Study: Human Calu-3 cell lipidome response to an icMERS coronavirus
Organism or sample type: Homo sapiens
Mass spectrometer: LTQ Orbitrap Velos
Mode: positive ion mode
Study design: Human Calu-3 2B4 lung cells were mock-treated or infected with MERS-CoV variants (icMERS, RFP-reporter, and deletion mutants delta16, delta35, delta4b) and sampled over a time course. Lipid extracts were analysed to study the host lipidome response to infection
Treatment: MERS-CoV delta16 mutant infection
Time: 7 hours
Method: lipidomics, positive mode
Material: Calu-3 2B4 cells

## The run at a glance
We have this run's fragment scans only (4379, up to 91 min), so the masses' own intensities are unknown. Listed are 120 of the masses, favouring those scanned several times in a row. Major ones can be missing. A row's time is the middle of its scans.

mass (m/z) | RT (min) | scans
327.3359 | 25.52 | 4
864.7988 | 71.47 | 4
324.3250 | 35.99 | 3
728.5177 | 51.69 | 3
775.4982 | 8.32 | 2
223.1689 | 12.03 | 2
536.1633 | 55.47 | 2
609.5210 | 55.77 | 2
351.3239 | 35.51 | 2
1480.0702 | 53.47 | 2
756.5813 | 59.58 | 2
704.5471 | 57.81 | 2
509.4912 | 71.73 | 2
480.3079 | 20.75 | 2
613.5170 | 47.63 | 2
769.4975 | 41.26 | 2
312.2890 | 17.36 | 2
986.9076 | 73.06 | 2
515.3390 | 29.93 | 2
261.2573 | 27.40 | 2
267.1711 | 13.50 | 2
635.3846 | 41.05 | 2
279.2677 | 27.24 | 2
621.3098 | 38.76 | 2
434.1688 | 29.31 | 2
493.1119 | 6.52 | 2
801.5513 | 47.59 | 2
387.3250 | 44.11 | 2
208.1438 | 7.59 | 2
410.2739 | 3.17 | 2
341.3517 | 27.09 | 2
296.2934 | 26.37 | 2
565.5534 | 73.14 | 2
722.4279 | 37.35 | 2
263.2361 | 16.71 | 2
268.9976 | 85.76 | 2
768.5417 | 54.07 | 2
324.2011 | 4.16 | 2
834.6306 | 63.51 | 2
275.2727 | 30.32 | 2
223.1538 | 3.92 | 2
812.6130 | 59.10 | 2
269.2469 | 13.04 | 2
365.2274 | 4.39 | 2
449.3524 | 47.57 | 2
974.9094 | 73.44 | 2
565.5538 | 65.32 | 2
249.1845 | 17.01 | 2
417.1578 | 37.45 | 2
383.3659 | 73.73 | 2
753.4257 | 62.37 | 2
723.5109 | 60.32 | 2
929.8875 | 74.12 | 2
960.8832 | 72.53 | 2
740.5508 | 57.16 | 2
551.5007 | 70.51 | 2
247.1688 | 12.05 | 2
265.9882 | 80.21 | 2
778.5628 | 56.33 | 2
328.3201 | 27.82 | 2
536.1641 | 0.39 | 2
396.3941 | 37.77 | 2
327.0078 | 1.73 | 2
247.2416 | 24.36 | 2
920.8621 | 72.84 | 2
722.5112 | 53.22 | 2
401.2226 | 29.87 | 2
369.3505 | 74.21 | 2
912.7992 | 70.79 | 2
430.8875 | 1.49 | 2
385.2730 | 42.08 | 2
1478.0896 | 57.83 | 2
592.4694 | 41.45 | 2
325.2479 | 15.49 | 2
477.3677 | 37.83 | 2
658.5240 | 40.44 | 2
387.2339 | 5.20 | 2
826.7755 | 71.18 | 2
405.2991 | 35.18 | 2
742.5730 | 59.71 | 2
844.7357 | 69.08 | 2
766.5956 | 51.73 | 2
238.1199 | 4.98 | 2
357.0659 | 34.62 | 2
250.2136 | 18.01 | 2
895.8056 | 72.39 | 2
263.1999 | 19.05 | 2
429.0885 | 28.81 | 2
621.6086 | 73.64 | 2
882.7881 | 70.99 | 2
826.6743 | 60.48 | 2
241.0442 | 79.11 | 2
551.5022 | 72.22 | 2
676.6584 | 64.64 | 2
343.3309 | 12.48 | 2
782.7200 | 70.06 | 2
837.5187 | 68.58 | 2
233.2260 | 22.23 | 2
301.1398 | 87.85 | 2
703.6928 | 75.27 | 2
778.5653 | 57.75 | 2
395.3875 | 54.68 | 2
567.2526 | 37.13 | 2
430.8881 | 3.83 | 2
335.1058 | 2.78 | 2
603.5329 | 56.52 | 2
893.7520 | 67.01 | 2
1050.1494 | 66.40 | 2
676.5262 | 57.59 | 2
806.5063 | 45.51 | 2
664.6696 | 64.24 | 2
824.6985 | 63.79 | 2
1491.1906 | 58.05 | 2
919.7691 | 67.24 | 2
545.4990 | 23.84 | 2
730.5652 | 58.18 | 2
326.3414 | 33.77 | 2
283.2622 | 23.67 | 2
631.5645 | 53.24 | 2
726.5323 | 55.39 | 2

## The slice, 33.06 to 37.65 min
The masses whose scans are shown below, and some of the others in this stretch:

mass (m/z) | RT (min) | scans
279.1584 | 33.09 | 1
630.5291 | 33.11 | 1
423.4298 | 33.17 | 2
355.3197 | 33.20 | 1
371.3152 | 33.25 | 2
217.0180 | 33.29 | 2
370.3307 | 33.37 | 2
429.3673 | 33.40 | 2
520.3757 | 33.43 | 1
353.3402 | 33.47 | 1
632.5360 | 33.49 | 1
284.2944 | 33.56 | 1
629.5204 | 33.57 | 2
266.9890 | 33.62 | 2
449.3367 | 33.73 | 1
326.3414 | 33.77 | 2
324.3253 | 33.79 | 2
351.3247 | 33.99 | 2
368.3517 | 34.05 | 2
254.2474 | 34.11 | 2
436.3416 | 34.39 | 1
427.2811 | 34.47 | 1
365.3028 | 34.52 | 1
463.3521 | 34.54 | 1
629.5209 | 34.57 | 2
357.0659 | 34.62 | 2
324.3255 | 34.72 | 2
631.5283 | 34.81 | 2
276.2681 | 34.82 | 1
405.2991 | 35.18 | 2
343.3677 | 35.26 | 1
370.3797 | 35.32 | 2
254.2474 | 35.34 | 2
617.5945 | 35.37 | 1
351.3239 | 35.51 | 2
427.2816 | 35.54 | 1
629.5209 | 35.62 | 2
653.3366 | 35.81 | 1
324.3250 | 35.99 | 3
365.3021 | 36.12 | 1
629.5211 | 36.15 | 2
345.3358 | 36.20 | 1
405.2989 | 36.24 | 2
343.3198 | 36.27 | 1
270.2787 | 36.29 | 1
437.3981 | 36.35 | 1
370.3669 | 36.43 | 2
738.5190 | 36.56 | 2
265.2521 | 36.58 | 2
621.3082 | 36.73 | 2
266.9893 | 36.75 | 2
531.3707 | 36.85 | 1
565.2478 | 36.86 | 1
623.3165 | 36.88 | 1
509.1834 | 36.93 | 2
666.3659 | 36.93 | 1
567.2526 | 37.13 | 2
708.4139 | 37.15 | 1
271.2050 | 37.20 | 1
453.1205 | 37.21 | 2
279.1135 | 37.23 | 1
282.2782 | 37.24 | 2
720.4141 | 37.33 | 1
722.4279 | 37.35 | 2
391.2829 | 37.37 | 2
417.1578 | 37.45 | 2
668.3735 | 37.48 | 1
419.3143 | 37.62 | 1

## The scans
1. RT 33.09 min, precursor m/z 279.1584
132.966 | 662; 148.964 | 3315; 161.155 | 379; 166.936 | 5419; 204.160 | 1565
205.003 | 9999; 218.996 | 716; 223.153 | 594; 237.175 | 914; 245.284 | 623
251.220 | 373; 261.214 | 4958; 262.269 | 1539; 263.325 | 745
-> Ion formula C16H23O4+; adduct and structure open. A better scan would help confirm this. Some main peaks are unassigned, so the spectrum may be mixed.

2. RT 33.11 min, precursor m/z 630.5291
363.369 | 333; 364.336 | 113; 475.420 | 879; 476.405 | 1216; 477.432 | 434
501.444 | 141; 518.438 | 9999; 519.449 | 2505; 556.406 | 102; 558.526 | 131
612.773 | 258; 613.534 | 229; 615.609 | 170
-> Likely inorganic or metal-containing ion. A better scan would help confirm this.

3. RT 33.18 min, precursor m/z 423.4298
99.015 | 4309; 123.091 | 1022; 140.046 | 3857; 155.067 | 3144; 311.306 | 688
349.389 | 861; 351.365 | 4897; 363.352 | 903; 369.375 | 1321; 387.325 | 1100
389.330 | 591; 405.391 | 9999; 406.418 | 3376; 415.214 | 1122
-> Best ion formula, uncertain: C27H55N2O+. A better scan would help confirm this. Some main peaks are unassigned, so the spectrum may be mixed.

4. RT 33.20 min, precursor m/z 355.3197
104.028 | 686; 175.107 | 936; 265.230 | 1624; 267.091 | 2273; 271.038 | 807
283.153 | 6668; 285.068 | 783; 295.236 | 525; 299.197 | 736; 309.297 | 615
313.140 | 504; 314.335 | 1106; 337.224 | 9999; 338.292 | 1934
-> Ion formula C22H43O3+; adduct and structure open. A better scan would help confirm this. Some main peaks are unassigned, so the spectrum may be mixed.

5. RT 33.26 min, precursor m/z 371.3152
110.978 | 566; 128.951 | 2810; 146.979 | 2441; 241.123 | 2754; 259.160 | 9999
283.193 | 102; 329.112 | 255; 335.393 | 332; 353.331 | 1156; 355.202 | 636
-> Ion formula C22H43O4+; adduct and structure open. A better scan would help confirm this. Some main peaks are unassigned, so the spectrum may be mixed.

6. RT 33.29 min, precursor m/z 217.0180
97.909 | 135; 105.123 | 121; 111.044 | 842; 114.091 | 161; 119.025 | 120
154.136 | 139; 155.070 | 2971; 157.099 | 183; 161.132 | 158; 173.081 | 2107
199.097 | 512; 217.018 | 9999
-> Small ions: 111.044 C6H7O2+.

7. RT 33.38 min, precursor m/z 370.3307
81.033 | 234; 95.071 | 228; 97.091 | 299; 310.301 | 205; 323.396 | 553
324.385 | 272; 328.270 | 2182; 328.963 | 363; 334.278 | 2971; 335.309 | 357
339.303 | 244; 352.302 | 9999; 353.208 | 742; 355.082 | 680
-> Best ion formula, uncertain: C22H44NO3+. Some main peaks are unassigned, so the spectrum may be mixed.

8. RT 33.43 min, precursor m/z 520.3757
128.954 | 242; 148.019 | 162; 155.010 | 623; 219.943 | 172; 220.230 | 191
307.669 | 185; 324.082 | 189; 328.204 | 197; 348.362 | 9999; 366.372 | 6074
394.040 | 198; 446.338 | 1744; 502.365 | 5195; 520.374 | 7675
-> Probably LPC O-19:2, C27H54NO6P, as [M+H]+.
Fragment ions: 155.010 C3H8O5P+ | 348.362 C24H46N+ (C3H9O6P lost) | 366.372 C24H48NO+ (C3H7O5P lost) | 446.338 C24H49NO4P+ (C3H6O2 lost) | 502.365 C27H53NO5P+ (H2O lost) | 520.374 C27H55NO6P+ (precursor)

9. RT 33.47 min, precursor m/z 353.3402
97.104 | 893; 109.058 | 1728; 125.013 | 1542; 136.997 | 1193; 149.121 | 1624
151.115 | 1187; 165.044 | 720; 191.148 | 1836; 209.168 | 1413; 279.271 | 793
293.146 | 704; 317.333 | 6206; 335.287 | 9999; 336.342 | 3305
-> Ion formula C23H45O2+; adduct and structure open. A better scan would help confirm this. Some main peaks are unassigned, so the spectrum may be mixed.

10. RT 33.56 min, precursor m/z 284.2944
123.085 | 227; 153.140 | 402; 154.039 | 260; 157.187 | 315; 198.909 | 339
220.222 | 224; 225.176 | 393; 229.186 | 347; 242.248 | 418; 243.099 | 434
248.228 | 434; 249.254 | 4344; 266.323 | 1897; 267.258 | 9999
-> Best ion formula, uncertain: C18H38NO+.

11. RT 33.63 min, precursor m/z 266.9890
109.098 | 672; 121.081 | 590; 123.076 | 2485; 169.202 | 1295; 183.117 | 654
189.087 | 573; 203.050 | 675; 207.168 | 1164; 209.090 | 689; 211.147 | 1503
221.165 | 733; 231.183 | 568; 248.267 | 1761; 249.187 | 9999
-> Likely inorganic or metal-containing ion. A better scan would help confirm this.

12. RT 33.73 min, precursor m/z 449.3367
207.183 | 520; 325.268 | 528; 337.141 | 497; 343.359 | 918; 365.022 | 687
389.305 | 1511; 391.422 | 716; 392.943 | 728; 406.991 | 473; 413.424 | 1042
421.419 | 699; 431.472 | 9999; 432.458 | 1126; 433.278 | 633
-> Best ion formula, uncertain: C26H45N2O4+. A better scan would help confirm this. Some main peaks are unassigned, so the spectrum may be mixed.

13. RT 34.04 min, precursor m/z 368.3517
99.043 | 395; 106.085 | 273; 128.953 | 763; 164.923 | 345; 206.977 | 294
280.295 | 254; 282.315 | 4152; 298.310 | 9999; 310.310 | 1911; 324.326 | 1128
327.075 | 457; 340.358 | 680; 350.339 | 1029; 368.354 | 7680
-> Ion formula C23H46NO2+; adduct and structure open.
Fragment ions: 282.315 C19H40N+ (C4H6O2 lost) | 298.310 C19H40NO+ (C4H6O lost) | 310.310 C20H40NO+ (C3H6O lost) | 324.326 C21H42NO+ (C2H4O lost) | 340.358 C22H46NO+ (CO lost) | 368.354 C23H46NO2+ (precursor)

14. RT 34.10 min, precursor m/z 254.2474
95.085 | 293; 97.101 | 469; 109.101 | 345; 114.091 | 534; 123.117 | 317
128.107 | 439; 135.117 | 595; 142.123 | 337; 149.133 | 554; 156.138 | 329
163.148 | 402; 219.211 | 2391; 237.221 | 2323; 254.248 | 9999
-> C16H32NO+; most likely C16H31NO as [M+H]+. No structure assigned.
Fragment ions: 95.085 C7H11+ (C9H21NO lost) | 97.101 C7H13+ (C9H19NO lost) | 109.101 C8H13+ (C8H19NO lost) | 114.091 C6H12NO+ (C10H20 lost) | 123.117 C9H15+ (C7H17NO lost) | 128.107 C7H14NO+ (C9H18 lost) | 135.117 C10H15+ | 142.123 C8H16NO+ (C8H16 lost) | 156.138 C9H18NO+ (C7H14 lost) | 219.211 C16H27+ (H2O + NH3 lost) | 237.221 C16H29O+ (NH3 lost) | 254.248 C16H32NO+ (precursor)

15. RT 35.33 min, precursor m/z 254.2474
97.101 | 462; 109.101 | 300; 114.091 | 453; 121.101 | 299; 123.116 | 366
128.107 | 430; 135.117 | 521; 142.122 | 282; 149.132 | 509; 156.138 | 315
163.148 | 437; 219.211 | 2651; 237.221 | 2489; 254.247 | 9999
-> C16H32NO+; most likely C16H31NO as [M+H]+. No structure assigned.
Fragment ions: 97.101 C7H13+ (C9H19NO lost) | 109.101 C8H13+ (C8H19NO lost) | 114.091 C6H12NO+ (C10H20 lost) | 121.101 C9H13+ | 123.116 C9H15+ (C7H17NO lost) | 128.107 C7H14NO+ (C9H18 lost) | 135.117 C10H15+ | 142.122 C8H16NO+ (C8H16 lost) | 156.138 C9H18NO+ (C7H14 lost) | 219.211 C16H27+ (H2O + NH3 lost) | 237.221 C16H29O+ (NH3 lost) | 254.247 C16H32NO+ (precursor)

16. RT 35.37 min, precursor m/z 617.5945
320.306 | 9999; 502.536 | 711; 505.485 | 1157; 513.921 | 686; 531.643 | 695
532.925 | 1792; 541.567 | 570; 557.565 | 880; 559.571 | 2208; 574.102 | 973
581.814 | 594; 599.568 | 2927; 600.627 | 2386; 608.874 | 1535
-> Candidate ion formulas, none certain: C40H77N2O2+ 0.13.

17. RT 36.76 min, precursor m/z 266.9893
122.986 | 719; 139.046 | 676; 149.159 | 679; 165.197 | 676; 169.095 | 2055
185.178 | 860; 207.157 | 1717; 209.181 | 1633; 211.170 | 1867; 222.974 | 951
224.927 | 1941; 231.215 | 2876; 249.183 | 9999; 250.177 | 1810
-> Likely inorganic or metal-containing ion. A better scan would help confirm this.

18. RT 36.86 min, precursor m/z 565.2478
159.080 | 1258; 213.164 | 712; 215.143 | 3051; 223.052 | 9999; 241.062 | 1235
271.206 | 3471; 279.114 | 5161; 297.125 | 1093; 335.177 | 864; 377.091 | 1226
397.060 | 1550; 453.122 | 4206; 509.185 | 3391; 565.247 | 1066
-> Best ion formula, uncertain: C29H43O7P2+.
Fragment ions: 159.080 C11H11O+ | 213.164 C16H21+ | 215.143 C15H19O+ | 223.052 C11H12O3P+ | 241.062 C11H14O4P+ | 271.206 C19H27O+ | 279.114 C15H20O3P+ | 297.125 C15H22O4P+ | 335.177 C19H28O3P+ | 377.091 C15H23O7P2+ (C14H20 lost) | 397.060 C17H19O7P2+ (C12H24 lost) | 453.122 C21H27O7P2+ (C8H16 lost) | 509.185 C25H35O7P2+ (C4H8 lost) | 565.247 C29H43O7P2+ (precursor)

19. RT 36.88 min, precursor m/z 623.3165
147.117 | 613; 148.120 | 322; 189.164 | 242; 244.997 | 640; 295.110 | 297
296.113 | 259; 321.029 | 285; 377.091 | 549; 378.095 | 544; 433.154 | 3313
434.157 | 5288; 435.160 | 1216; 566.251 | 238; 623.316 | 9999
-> Best ion formula, uncertain: C33H51O7P2+. The selected precursor is its M+2 isotope peak.

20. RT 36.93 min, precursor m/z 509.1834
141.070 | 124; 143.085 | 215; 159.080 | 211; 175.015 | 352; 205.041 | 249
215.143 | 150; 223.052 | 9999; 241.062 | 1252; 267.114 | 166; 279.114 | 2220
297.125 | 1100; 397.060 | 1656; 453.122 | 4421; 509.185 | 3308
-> Likely metal adduct ion.

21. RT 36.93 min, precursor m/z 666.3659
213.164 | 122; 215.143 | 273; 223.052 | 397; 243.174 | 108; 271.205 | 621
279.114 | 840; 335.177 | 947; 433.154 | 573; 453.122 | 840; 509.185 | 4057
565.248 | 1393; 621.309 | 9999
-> Neutral losses: C2H7N to 621.309. Candidate ion formulas, none certain: C35H58NO7P2+ 0.44; C29H57NNaO14+ 0.16.

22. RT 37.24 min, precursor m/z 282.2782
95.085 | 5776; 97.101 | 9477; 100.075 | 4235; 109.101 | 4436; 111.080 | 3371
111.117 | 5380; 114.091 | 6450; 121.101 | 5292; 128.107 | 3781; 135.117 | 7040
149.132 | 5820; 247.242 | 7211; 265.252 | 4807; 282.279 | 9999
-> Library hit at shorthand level: FA 18:1 amide | C18H35NO | [M+H]+.
Fragment ions: 95.085 C7H11+ (C11H25NO lost) | 97.101 C7H13+ (C11H23NO lost) | 100.075 C5H10NO+ (C13H26 lost) | 109.101 C8H13+ (C10H23NO lost) | 111.080 C7H11O+ (C11H25N lost) | 111.117 C8H15+ (C10H21NO lost) | 114.091 C6H12NO+ (C12H24 lost) | 121.101 C9H13+ | 128.107 C7H14NO+ (C11H22 lost) | 135.117 C10H15+ | 149.132 C11H17+ | 247.242 C18H31+ (H2O + NH3 lost) | 265.252 C18H33O+ (NH3 lost) | 282.279 C18H36NO+ (precursor)

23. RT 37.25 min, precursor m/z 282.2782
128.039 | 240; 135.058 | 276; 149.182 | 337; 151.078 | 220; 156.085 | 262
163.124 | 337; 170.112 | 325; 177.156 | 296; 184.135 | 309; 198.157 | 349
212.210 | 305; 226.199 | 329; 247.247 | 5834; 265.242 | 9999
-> Best ion formula, uncertain: C18H36NO+. A better scan would help confirm this.

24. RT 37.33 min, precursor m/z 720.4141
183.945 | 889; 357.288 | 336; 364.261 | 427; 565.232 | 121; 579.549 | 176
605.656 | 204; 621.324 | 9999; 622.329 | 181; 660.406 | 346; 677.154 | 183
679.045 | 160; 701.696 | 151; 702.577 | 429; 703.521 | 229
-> Candidate ion formulas, none certain: C35H62NO14+ 0.27.

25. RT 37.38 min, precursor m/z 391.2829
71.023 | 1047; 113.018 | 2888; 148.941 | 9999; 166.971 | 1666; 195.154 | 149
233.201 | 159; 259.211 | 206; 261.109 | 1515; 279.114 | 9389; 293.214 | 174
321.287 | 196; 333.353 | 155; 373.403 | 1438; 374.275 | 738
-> Best ion formula, uncertain: C24H39O4+. A better scan would help confirm this. Some main peaks are unassigned, so the spectrum may be mixed.

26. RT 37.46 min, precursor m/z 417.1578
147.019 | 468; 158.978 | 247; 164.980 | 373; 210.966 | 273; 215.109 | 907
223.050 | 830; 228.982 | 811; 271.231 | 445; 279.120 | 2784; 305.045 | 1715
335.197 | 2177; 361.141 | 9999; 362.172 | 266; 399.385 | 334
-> Best ion formula, uncertain: C19H31O6P2+. A better scan would help confirm this. Some main peaks are unassigned, so the spectrum may be mixed.

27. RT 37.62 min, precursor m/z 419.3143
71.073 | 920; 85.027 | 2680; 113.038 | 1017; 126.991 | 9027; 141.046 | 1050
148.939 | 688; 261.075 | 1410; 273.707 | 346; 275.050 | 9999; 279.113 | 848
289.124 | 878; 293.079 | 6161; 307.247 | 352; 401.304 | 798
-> Ion formula C26H43O4+; adduct and structure open. A better scan would help confirm this. Some main peaks are unassigned, so the spectrum may be mixed.

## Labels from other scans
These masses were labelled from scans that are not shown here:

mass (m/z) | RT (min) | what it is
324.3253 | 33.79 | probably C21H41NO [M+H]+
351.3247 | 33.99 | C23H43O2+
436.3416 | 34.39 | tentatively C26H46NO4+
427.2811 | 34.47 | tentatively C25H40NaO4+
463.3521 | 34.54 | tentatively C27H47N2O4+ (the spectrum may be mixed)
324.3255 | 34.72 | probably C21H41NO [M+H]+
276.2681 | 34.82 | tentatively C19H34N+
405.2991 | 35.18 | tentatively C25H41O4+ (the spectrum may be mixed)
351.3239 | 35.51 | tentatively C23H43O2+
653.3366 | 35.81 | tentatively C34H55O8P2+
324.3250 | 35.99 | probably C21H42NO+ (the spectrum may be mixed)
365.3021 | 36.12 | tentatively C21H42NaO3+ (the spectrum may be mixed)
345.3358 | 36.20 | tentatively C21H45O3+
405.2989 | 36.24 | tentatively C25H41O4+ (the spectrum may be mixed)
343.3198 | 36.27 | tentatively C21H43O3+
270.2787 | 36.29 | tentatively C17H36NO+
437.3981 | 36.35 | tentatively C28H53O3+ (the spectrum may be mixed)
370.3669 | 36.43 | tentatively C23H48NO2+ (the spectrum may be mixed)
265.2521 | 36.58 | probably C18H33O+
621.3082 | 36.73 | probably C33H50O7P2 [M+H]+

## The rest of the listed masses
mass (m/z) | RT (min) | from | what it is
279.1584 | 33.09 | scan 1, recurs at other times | probably C16H23O4+ (the spectrum may be mixed) (perhaps background, or a peak's tail)
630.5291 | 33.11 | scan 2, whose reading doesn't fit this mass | unlabelled
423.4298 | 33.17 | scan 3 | tentatively C27H55N2O+ (the spectrum may be mixed)
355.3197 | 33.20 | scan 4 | probably C22H43O3+ (the spectrum may be mixed)
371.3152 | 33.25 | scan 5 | probably C22H43O4+ (the spectrum may be mixed)
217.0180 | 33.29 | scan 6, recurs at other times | unlabelled (perhaps background, or a peak's tail)
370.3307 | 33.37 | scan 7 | tentatively C22H44NO3+ (the spectrum may be mixed)
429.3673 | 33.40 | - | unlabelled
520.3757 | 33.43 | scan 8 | likely LPC O-19:2, C27H54NO6P [M+H]+
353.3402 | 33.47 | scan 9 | probably C23H45O2+ (the spectrum may be mixed)
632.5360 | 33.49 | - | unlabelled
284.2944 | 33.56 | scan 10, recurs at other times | tentatively C18H38NO+ (perhaps background, or a peak's tail)
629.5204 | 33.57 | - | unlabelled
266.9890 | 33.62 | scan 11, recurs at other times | probably an inorganic or metal-containing ion (perhaps background, or a peak's tail)
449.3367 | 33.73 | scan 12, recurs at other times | tentatively C26H45N2O4+ (the spectrum may be mixed) (perhaps background, or a peak's tail)
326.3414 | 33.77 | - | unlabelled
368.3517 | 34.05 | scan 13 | C23H46NO2+
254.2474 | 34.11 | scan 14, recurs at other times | probably C16H31NO [M+H]+ (perhaps background, or a peak's tail)
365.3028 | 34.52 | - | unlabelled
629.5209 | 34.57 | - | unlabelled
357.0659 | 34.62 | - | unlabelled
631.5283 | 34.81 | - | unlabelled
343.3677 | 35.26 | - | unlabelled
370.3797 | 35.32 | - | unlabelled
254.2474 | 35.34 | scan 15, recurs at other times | probably C16H31NO [M+H]+ (perhaps background, or a peak's tail)
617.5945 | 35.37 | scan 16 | unlabelled
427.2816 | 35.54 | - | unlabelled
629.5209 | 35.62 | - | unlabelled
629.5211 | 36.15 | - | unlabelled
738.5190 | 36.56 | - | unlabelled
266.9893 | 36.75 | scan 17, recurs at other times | probably an inorganic or metal-containing ion (perhaps background, or a peak's tail)
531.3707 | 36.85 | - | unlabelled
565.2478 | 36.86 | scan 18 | tentatively C29H43O7P2+
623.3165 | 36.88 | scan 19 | perhaps an isotope peak of C33H51O7P2+
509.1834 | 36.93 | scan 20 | probably a metal adduct ion
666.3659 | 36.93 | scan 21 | unlabelled
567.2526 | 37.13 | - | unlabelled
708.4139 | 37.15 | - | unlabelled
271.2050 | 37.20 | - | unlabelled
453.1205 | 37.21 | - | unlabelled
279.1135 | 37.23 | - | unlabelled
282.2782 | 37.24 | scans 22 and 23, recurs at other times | putatively FA 18:1 amide, C18H35NO [M+H]+, usually a lab contaminant (perhaps background, or a peak's tail)
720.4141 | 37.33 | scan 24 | unlabelled
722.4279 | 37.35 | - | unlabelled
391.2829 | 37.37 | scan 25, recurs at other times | tentatively C24H39O4+ (the spectrum may be mixed) (perhaps background, or a peak's tail)
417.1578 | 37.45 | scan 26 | tentatively C19H31O6P2+ (the spectrum may be mixed)
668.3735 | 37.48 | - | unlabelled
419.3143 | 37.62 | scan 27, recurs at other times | probably C26H43O4+ (the spectrum may be mixed) (perhaps background, or a peak's tail)